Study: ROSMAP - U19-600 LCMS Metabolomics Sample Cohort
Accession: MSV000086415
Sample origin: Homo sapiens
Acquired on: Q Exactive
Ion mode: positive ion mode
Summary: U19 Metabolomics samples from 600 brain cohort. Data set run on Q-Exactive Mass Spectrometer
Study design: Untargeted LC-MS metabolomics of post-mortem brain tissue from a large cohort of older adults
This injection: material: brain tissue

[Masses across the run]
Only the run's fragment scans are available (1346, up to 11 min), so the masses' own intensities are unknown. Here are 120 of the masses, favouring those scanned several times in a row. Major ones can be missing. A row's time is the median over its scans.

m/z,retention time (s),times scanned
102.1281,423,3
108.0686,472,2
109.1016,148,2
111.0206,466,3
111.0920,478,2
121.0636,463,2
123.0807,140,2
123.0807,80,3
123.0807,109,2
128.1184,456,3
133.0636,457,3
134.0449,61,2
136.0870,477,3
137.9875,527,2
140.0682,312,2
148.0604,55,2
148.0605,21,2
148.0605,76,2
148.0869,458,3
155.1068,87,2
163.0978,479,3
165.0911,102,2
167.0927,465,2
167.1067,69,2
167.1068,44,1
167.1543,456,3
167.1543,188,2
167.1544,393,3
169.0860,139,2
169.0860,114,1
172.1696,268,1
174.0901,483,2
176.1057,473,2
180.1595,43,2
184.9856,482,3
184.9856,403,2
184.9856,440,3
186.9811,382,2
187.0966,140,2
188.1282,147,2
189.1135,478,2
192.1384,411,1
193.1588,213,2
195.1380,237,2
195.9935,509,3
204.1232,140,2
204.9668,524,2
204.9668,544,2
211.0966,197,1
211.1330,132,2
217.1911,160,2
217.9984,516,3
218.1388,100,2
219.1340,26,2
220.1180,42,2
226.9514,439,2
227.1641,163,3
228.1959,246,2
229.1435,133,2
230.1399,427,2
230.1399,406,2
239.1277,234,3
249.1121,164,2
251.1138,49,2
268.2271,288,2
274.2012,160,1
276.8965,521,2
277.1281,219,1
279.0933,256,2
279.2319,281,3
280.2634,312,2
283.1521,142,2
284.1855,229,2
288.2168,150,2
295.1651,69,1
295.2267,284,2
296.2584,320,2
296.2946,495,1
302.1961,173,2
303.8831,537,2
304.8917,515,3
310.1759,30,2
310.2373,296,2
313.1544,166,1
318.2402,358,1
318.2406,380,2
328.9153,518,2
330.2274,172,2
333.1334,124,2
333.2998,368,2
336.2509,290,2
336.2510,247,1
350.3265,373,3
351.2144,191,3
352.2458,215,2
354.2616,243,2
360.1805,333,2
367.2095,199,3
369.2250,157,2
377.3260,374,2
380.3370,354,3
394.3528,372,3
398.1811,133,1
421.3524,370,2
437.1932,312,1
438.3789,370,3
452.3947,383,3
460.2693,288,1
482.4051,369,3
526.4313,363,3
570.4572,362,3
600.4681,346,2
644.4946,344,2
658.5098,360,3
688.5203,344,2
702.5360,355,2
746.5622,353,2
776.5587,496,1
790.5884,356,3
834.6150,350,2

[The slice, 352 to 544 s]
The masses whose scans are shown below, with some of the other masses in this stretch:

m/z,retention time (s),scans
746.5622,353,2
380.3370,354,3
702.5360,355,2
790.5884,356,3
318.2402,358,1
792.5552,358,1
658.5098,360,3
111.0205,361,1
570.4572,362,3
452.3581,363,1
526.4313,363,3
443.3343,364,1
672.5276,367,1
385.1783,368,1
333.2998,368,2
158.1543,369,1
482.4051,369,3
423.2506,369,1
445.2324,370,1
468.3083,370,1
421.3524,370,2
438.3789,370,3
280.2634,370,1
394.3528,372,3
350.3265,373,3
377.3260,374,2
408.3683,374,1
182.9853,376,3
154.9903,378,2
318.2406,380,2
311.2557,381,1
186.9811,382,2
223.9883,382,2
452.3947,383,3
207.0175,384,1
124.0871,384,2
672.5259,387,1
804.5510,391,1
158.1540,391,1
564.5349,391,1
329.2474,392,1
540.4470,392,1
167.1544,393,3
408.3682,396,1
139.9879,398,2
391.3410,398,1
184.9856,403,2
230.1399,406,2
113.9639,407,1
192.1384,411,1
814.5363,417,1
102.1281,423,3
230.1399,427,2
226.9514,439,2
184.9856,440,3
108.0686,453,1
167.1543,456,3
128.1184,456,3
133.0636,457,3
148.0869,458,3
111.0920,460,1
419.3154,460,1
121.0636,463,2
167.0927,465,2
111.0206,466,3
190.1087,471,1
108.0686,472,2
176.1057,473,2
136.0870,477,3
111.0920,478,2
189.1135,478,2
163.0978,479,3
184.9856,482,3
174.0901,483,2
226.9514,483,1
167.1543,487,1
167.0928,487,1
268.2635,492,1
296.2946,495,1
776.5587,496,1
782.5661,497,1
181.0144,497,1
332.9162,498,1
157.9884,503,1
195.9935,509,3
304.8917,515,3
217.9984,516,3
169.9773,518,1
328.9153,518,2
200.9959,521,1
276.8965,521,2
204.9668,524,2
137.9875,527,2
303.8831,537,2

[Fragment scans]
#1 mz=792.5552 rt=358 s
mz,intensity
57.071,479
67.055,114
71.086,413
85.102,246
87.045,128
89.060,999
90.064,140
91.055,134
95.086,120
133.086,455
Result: Ion formula probably C45H79NO8P+. (p = 0.88). Class: Glycerophospholipids. A better scan would help confirm this.
Assigned peaks:
57.071 C4H9+
67.055 C5H7+
71.086 C5H11+
85.102 C6H13+
87.045 C4H7O2+
91.055 C7H7+
95.086 C7H11+

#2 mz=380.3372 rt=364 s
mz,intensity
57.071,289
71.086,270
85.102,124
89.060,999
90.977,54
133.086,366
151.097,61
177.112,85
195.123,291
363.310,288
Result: Likely 3,6,9,12-Tetraoxatetracosan-1-ol, CCCCCCCCCCCCOCCOCCOCCOCCO or a close isomer (C20H42O5, [M+NH4]+). (p = 0.79). Class: Organooxygen compounds.
Assigned peaks:
57.071 C4H9+
71.086 C5H11+
85.102 C6H13+
151.097 C6H15O4+
195.123 C8H19O5+

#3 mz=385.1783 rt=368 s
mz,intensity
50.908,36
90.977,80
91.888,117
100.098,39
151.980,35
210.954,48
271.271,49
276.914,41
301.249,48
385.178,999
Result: Ion formula probably C26H25O3+. Possibly formed in the source.

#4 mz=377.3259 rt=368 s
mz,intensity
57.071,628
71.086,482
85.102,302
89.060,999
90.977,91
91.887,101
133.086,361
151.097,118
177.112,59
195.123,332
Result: Tentatively 2-[2-[2-(2-tridecoxyethoxy)ethoxy]ethoxy]ethanol, CCCCCCCCCCCCCOCCOCCOCCOCCO or a related isomer (C21H44O5, [M+H]+). (p = 0.57). Class: Organooxygen compounds.
Assigned peaks:
57.071 C4H9+
71.086 C5H11+
85.102 C6H13+
151.097 C6H15O4+
195.123 C8H19O5+

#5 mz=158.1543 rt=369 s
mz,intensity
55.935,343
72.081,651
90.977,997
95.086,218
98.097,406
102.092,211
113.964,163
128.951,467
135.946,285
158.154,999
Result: C9H20NO+; most likely C9H19NO as [M+H]+. No structure assigned. Some main peaks are unassigned, so the spectrum may be mixed.

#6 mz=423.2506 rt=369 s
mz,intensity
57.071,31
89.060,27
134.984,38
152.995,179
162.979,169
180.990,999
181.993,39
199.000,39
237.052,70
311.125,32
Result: [M+H]+ of C20H39O7P; best candidate, uncertain: dibutyl 2-dibutoxyphosphorylbutanedioate, CCCCOC(=O)CC(C(=O)OCCCC)P(=O)(OCCCC)OCCCC. (p = 0.63). Class: Organic phosphonic acids and derivatives.
Assigned peaks:
152.995 C3H6O5P+
162.979 C4H4O5P+
180.990 C4H6O6P+
237.052 C8H14O6P+
Ranked candidates for C20H39O7P [M+H]+:
dibutyl 2-dibutoxyphosphorylbutanedioate, CCCCOC(=O)CC(C(=O)OCCCC)P(=O)(OCCCC)OCCCC 0.63
other 0.37

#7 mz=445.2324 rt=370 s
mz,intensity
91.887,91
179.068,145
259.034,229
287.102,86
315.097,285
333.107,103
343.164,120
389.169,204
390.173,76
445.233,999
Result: Comes out with scan 6, and the two masses fit one molecule, C20H39O7P, as [M+H]+ there and [M+Na]+ here. [M+Na]+ of C20H39O7P; best candidate, uncertain: dibutyl 2-dibutoxyphosphorylbutanedioate, CCCCOC(=O)CC(C(=O)OCCCC)P(=O)(OCCCC)OCCCC. (p = 0.51).
Assigned peaks:
179.068 C8H12NaO3+
259.034 C8H13NaO6P+
287.102 C11H21NaO5P+
315.097 C12H21NaO6P+
333.107 C12H23NaO7P+
343.164 C15H29NaO5P+
389.169 C16H31NaO7P+
445.233 C20H39NaO7P+ (precursor)
Ranked candidates for C20H39O7P [M+Na]+:
dibutyl 2-dibutoxyphosphorylbutanedioate, CCCCOC(=O)CC(C(=O)OCCCC)P(=O)(OCCCC)OCCCC 0.51
CC(C)COC(=O)CC(C(=O)OCC(C)C)P(=O)(OCC(C)C)OCC(C)C (in silico) 0.04
other 0.45

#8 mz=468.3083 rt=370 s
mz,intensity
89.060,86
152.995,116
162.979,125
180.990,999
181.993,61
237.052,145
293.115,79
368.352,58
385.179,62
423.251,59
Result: C22H47NO7P+; most likely C22H43O7P as [M+NH4]+. No structure assigned. (p = 0.74).
Assigned peaks:
89.060 C4H9O2+
152.995 C3H6O5P+
162.979 C4H4O5P+
180.990 C4H6O6P+
237.052 C8H14O6P+
423.251 C20H40O7P+

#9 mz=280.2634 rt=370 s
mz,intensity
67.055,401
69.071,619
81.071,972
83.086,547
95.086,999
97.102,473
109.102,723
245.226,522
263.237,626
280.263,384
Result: A weak lead: FA 18:2 amide, C18H33NO, [M+H]+. (p = 0.66).
Assigned peaks:
67.055 C5H7+
69.071 C5H9+
81.071 C6H9+
83.086 C6H11+
95.086 C7H11+
97.102 C7H13+
109.102 C8H13+
245.226 C18H29+
263.237 C18H31O+
280.263 C18H34NO+ (precursor)

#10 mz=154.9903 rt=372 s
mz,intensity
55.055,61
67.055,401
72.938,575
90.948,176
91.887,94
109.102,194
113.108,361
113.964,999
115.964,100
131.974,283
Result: Probably not a sample metabolite as such: iron adduct ion, FeC4H7N2O+. (p = 0.94)

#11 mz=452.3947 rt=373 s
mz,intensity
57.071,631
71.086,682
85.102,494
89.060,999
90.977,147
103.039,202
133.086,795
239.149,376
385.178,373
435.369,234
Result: Tentatively CCCCCCCCCCCCCCOCCOCCOCCOCCOCCO or a related isomer (C24H50O6, [M+NH4]+). (p = 0.56). Class: Organooxygen compounds.
Assigned peaks:
57.071 C4H9+
71.086 C5H11+
85.102 C6H13+
103.039 C4H7O3+
239.149 C10H23O6+
435.369 C24H51O6+

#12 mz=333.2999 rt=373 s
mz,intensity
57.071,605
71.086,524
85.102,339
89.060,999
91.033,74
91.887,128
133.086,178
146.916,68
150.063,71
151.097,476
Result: Tentatively 2-[2-(2-tridecoxyethoxy)ethoxy]ethanol, CCCCCCCCCCCCCOCCOCCOCCO or a related isomer (C19H40O4, [M+H]+). (p = 0.63). Class: Organooxygen compounds.
Assigned peaks:
57.071 C4H9+
71.086 C5H11+
85.102 C6H13+
151.097 C6H15O4+

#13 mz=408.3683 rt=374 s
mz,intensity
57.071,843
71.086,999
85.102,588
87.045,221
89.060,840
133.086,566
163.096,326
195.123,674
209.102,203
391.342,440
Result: Tentatively 2-[2-[2-(2-tetradecoxyethoxy)ethoxy]ethoxy]ethanol, CCCCCCCCCCCCCCOCCOCCOCCOCCO or a related isomer (C22H46O5, [M+NH4]+). (p = 0.52). Class: Organooxygen compounds.
Assigned peaks:
57.071 C4H9+
71.086 C5H11+
85.102 C6H13+
87.045 C4H7O2+
163.096 C7H15O4+
195.123 C8H19O5+
391.342 C22H47O5+
Ranked candidates for C22H46O5 [M+NH4]+:
2-[2-[2-(2-tetradecoxyethoxy)ethoxy]ethoxy]ethanol, CCCCCCCCCCCCCCOCCOCCOCCOCCO 0.20
other 0.80

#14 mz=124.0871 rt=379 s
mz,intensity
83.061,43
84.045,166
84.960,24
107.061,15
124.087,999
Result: Ion formula probably C6H10N3+.

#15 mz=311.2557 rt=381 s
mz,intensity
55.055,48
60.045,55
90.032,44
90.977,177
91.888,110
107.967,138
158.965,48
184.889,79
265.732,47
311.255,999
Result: Ion formula C17H36NaO3+; adduct and structure open. Another ion of the same compound would help confirm this.

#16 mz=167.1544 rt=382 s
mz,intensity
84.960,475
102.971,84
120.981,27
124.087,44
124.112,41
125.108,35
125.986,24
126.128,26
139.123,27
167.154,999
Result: Reads as inorganic or metal-containing ion. A better scan would help confirm this. (p = 0.78)

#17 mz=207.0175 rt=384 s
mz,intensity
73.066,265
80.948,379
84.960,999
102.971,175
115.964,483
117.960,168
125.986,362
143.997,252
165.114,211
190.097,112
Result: Reads as inorganic or metal-containing ion. (p = 0.80)

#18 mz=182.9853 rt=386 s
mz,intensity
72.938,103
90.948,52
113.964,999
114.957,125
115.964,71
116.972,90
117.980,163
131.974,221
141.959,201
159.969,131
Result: Reads as inorganic or metal-containing ion. (p = 0.80)

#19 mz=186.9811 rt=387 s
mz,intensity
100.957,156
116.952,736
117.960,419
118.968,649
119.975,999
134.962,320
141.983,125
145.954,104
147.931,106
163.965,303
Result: Reads as inorganic or metal-containing ion. (p = 0.80)

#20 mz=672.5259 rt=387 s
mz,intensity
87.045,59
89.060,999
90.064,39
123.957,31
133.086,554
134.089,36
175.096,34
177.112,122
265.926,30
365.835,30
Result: C34H74NO11+; most likely C34H70O11 as [M+NH4]+. No structure assigned. (p = 0.88). Class: Organooxygen compounds.
Assigned peaks:
87.045 C4H7O2+
89.060 C4H9O2+
133.086 C6H13O3+
177.112 C8H17O4+
Ranked candidates for C34H70O11 [M+NH4]+:
CCCCCCCCCCCCCCOCCOCCOCCOCCOCCOCCOCCOCCOCCOCCO 0.28
CCCCCCCCCCCCC(C)OCCOCCOCCOCCOCCOCCOCCOCCOCCOCCO (in silico) 0.05
other 0.67

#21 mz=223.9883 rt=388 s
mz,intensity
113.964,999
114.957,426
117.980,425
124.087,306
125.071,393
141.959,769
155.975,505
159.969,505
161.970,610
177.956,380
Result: Reads as inorganic or metal-containing ion. (p = 0.80)

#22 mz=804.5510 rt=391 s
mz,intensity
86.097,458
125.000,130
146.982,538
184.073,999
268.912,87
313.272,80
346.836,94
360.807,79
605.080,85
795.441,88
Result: Probably PC 38:7, C46H78NO8P, as [M+H]+. A better scan would help confirm this. (p = 0.87).
Assigned peaks:
86.097 C5H12N+
125.000 C2H6O4P+
184.073 C5H15NO4P+

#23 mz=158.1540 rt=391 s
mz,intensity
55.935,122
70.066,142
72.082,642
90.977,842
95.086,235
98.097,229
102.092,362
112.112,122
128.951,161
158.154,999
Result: C9H20NO+; most likely C9H19NO as [M+H]+. No structure assigned. (p = 0.76).
Assigned peaks:
70.066 C4H8N+
72.082 C4H10N+
95.086 C7H11+
98.097 C6H12N+
102.092 C5H12NO+
112.112 C7H14N+
158.154 C9H20NO+ (precursor)

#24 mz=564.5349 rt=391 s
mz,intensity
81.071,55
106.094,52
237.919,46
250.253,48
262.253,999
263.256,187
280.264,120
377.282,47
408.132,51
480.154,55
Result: C36H70NO3+; most likely C36H69NO3 as [M+H]+. No structure assigned. A better scan would help confirm this. (p = 0.80).
Assigned peaks:
81.071 C6H9+
250.253 C17H32N+
262.253 C18H32N+
280.264 C18H34NO+

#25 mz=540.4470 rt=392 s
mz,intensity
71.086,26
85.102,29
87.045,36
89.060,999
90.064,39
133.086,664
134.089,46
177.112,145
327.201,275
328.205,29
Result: Tentatively CCCCCCCCCCCCCCOCCOCCOCCOCCOCCOCCOCCO or a related isomer (C28H58O8, [M+NH4]+). (p = 0.60). Class: Organooxygen compounds.
Assigned peaks:
327.201 C14H31O8+

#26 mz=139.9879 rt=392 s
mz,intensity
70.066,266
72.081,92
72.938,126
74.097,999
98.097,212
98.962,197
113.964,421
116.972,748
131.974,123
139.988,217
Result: Reads as inorganic or metal-containing ion. A better scan would help confirm this. (p = 0.78)

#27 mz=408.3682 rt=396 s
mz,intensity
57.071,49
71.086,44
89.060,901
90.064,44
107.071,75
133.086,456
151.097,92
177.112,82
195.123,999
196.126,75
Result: Tentatively 2-[2-[2-(2-tetradecoxyethoxy)ethoxy]ethoxy]ethanol, CCCCCCCCCCCCCCOCCOCCOCCOCCO or a related isomer (C22H46O5, [M+NH4]+). (p = 0.64). Class: Organooxygen compounds.
Assigned peaks:
57.071 C4H9+
71.086 C5H11+
107.071 C4H11O3+
151.097 C6H15O4+
195.123 C8H19O5+

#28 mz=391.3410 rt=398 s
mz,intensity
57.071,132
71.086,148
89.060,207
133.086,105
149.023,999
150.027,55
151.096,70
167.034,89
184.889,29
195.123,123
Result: Appears at about the same time as scan 27, and the two masses fit one molecule, C22H46O5, as [M+NH4]+ there and [M+H]+ here. That would make the ion C22H47O5+.

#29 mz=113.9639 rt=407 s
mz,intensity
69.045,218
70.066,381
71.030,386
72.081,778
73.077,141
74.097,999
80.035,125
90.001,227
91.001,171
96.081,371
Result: No formula scored well. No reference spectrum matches.

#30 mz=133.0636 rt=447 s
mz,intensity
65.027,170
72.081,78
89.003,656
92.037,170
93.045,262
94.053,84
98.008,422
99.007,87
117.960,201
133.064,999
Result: Low-mass fragments fit 93.045 C5H5N2+. No formula scored well. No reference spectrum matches.

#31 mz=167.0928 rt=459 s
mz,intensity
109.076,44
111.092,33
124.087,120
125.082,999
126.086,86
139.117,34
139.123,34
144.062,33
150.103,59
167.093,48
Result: C7H11N4O+; most likely C7H10N4O as [M+H]+. No structure assigned. A better scan would help confirm this. (p = 0.77).
Assigned peaks:
109.076 C6H9N2+
124.087 C6H10N3+
125.082 C5H9N4+
167.093 C7H11N4O+ (precursor)

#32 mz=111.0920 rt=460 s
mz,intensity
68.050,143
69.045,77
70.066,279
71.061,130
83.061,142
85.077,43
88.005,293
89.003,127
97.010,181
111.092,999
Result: Ion formula C6H11N2+; adduct and structure open. (p = 1.00).
Assigned peaks:
68.050 C4H6N+
69.045 C3H5N2+
70.066 C4H8N+
71.061 C3H7N2+
83.061 C4H7N2+
85.077 C4H9N2+
111.092 C6H11N2+ (precursor)

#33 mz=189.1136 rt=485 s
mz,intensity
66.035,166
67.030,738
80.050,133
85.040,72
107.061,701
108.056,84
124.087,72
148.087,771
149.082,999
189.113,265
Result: Ion formula probably C10H13N4+. (p = 0.69).
Assigned peaks:
66.035 C4H4N+
67.030 C3H3N2+
80.050 C5H6N+
107.061 C6H7N2+
108.056 C5H6N3+
124.087 C6H10N3+
148.087 C8H10N3+
149.082 C7H9N4+
189.113 C10H13N4+ (precursor)

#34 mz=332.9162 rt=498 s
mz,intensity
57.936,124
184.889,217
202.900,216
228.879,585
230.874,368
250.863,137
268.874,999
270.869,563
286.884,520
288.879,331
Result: Reads as inorganic or metal-containing ion. (p = 0.80)

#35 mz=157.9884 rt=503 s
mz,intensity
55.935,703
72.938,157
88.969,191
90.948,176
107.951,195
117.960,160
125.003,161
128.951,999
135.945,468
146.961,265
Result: Reads as inorganic or metal-containing ion. (p = 0.80)

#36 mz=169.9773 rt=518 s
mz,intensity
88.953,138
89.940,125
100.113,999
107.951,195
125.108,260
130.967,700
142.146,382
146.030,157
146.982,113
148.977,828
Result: Reads as inorganic or metal-containing ion. A better scan would help confirm this. (p = 0.78)

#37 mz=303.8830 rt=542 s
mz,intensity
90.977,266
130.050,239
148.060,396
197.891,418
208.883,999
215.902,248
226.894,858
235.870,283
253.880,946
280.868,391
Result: Reads as inorganic or metal-containing ion. (p = 0.80)

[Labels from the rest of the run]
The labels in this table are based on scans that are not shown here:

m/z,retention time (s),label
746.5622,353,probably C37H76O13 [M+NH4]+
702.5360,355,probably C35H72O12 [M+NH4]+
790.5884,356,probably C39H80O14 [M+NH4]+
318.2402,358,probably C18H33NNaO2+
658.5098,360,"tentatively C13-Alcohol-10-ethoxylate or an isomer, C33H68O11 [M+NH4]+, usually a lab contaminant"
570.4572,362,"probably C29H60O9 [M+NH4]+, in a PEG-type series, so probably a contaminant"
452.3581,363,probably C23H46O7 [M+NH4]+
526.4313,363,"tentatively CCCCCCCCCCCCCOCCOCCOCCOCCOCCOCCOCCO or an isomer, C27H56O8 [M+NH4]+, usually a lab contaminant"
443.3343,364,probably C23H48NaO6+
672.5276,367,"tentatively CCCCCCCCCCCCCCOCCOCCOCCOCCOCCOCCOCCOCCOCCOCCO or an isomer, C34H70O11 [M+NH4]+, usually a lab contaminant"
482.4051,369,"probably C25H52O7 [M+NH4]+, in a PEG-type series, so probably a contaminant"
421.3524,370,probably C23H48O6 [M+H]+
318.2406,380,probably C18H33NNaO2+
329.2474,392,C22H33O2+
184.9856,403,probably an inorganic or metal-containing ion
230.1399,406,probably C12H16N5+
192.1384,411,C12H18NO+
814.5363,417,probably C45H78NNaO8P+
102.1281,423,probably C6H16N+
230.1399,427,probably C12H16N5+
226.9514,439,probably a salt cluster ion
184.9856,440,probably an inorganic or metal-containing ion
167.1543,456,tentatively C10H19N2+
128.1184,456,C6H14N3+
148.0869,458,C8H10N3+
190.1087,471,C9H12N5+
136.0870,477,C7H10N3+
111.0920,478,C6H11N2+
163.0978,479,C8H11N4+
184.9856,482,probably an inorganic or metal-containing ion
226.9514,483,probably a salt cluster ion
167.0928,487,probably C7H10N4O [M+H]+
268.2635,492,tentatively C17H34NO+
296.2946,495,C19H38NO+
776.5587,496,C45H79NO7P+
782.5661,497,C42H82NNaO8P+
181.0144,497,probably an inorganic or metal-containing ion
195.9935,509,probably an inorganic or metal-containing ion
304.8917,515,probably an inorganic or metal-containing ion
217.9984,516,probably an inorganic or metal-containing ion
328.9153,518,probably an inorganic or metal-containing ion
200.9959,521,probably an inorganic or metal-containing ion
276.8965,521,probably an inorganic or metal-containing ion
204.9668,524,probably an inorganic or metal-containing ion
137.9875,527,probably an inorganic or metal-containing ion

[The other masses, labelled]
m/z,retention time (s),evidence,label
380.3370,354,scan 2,"likely 3,6,9,12-Tetraoxatetracosan-1-ol or an isomer, C20H42O5 [M+NH4]+, usually a lab contaminant"
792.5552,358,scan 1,tentatively C45H79NO8P+
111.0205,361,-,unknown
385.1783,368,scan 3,tentatively C26H25O3+
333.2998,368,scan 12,"tentatively 2-[2-(2-tridecoxyethoxy)ethoxy]ethanol or an isomer, C19H40O4 [M+H]+, usually a lab contaminant"
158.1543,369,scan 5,probably C9H19NO [M+H]+ (the spectrum may be mixed)
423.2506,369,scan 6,"tentatively dibutyl 2-dibutoxyphosphorylbutanedioate, C20H39O7P [M+H]+, usually a lab contaminant"
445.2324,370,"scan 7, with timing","probably [M+Na]+ of the molecule that gives 423.2506 (tentatively dibutyl 2-dibutoxyphosphorylbutanedioate), usually a lab contaminant"
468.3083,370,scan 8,probably C22H43O7P [M+NH4]+
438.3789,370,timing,probably [M+NH4]+ of the molecule that gives 421.3524 (C23H48O6)
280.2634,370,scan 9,"tentatively FA 18:2 amide, C18H33NO [M+H]+"
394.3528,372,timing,"probably [M+NH4]+ of the molecule that gives 377.3260 (C21H44O5), usually a lab contaminant"
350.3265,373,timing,"probably [M+NH4]+ of the molecule that gives 333.2998 (tentatively 2-[2-(2-tridecoxyethoxy)ethoxy]ethanol or an isomer), usually a lab contaminant"
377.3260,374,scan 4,"tentatively 2-[2-[2-(2-tridecoxyethoxy)ethoxy]ethoxy]ethanol or an isomer, C21H44O5 [M+H]+, usually a lab contaminant"
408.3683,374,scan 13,"tentatively 2-[2-[2-(2-tetradecoxyethoxy)ethoxy]ethoxy]ethanol or an isomer, C22H46O5 [M+NH4]+, usually a lab contaminant"
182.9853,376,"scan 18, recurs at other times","probably an inorganic or metal-containing ion (perhaps background, or a peak's tail)"
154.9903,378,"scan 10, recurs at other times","probably an iron adduct ion (perhaps background, or a peak's tail)"
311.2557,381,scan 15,probably C17H36NaO3+
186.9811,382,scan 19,probably an inorganic or metal-containing ion
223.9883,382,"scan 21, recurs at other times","probably an inorganic or metal-containing ion (perhaps background, or a peak's tail)"
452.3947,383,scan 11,"tentatively CCCCCCCCCCCCCCOCCOCCOCCOCCOCCO or an isomer, C24H50O6 [M+NH4]+, usually a lab contaminant"
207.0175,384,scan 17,probably an inorganic or metal-containing ion
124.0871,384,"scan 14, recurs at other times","tentatively C6H10N3+ (perhaps background, or a peak's tail)"
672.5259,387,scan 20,probably C34H70O11 [M+NH4]+
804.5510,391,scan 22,"likely PC 38:7, C46H78NO8P [M+H]+"
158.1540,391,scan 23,probably C9H19NO [M+H]+
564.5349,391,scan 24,probably C36H69NO3 [M+H]+
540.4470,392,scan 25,"tentatively CCCCCCCCCCCCCCOCCOCCOCCOCCOCCOCCOCCO or an isomer, C28H58O8 [M+NH4]+, usually a lab contaminant"
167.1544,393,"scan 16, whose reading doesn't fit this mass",unknown
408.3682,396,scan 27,"tentatively 2-[2-[2-(2-tetradecoxyethoxy)ethoxy]ethoxy]ethanol or an isomer, C22H46O5 [M+NH4]+, usually a lab contaminant"
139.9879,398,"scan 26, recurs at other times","probably an inorganic or metal-containing ion (perhaps background, or a peak's tail)"
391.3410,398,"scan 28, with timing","probably [M+H]+ of the molecule that gives 408.3682 (C22H46O5), usually a lab contaminant"
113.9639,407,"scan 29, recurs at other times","unknown (perhaps background, or a peak's tail)"
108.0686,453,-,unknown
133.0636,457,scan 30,unknown
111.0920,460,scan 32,C6H11N2+
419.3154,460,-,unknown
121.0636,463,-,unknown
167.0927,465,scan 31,probably C7H10N4O [M+H]+
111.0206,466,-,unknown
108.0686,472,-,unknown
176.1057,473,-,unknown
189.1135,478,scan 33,tentatively C10H13N4+
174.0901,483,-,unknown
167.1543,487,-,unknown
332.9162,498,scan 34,probably an inorganic or metal-containing ion
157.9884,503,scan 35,probably an inorganic or metal-containing ion
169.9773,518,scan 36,probably an inorganic or metal-containing ion
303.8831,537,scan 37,probably an inorganic or metal-containing ion

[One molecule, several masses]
- At 368 s, 2 masses probably come from one molecule, tentatively 2-[2-(2-tridecoxyethoxy)ethoxy]ethanol or an isomer (C19H40O4), usually a lab contaminant: 333.2998 [M+H]+ and 350.3265 [M+NH4]+.
- At 369 s, 2 masses probably come from one molecule, tentatively dibutyl 2-dibutoxyphosphorylbutanedioate (C20H39O7P), usually a lab contaminant: 423.2506 [M+H]+ and 445.2324 [M+Na]+.
- At 370 s, 2 masses probably come from one molecule, C23H48O6: 421.3524 [M+H]+ and 438.3789 [M+NH4]+.
- At 374 s, 2 masses probably come from one molecule, tentatively 2-[2-[2-(2-tridecoxyethoxy)ethoxy]ethoxy]ethanol or an isomer (C21H44O5), usually a lab contaminant: 377.3260 [M+H]+ and 394.3528 [M+NH4]+.
- At 396 s, 2 masses probably come from one molecule, tentatively 2-[2-[2-(2-tetradecoxyethoxy)ethoxy]ethoxy]ethanol or an isomer (C22H46O5), usually a lab contaminant: 408.3682 [M+NH4]+ and 391.3410 [M+H]+.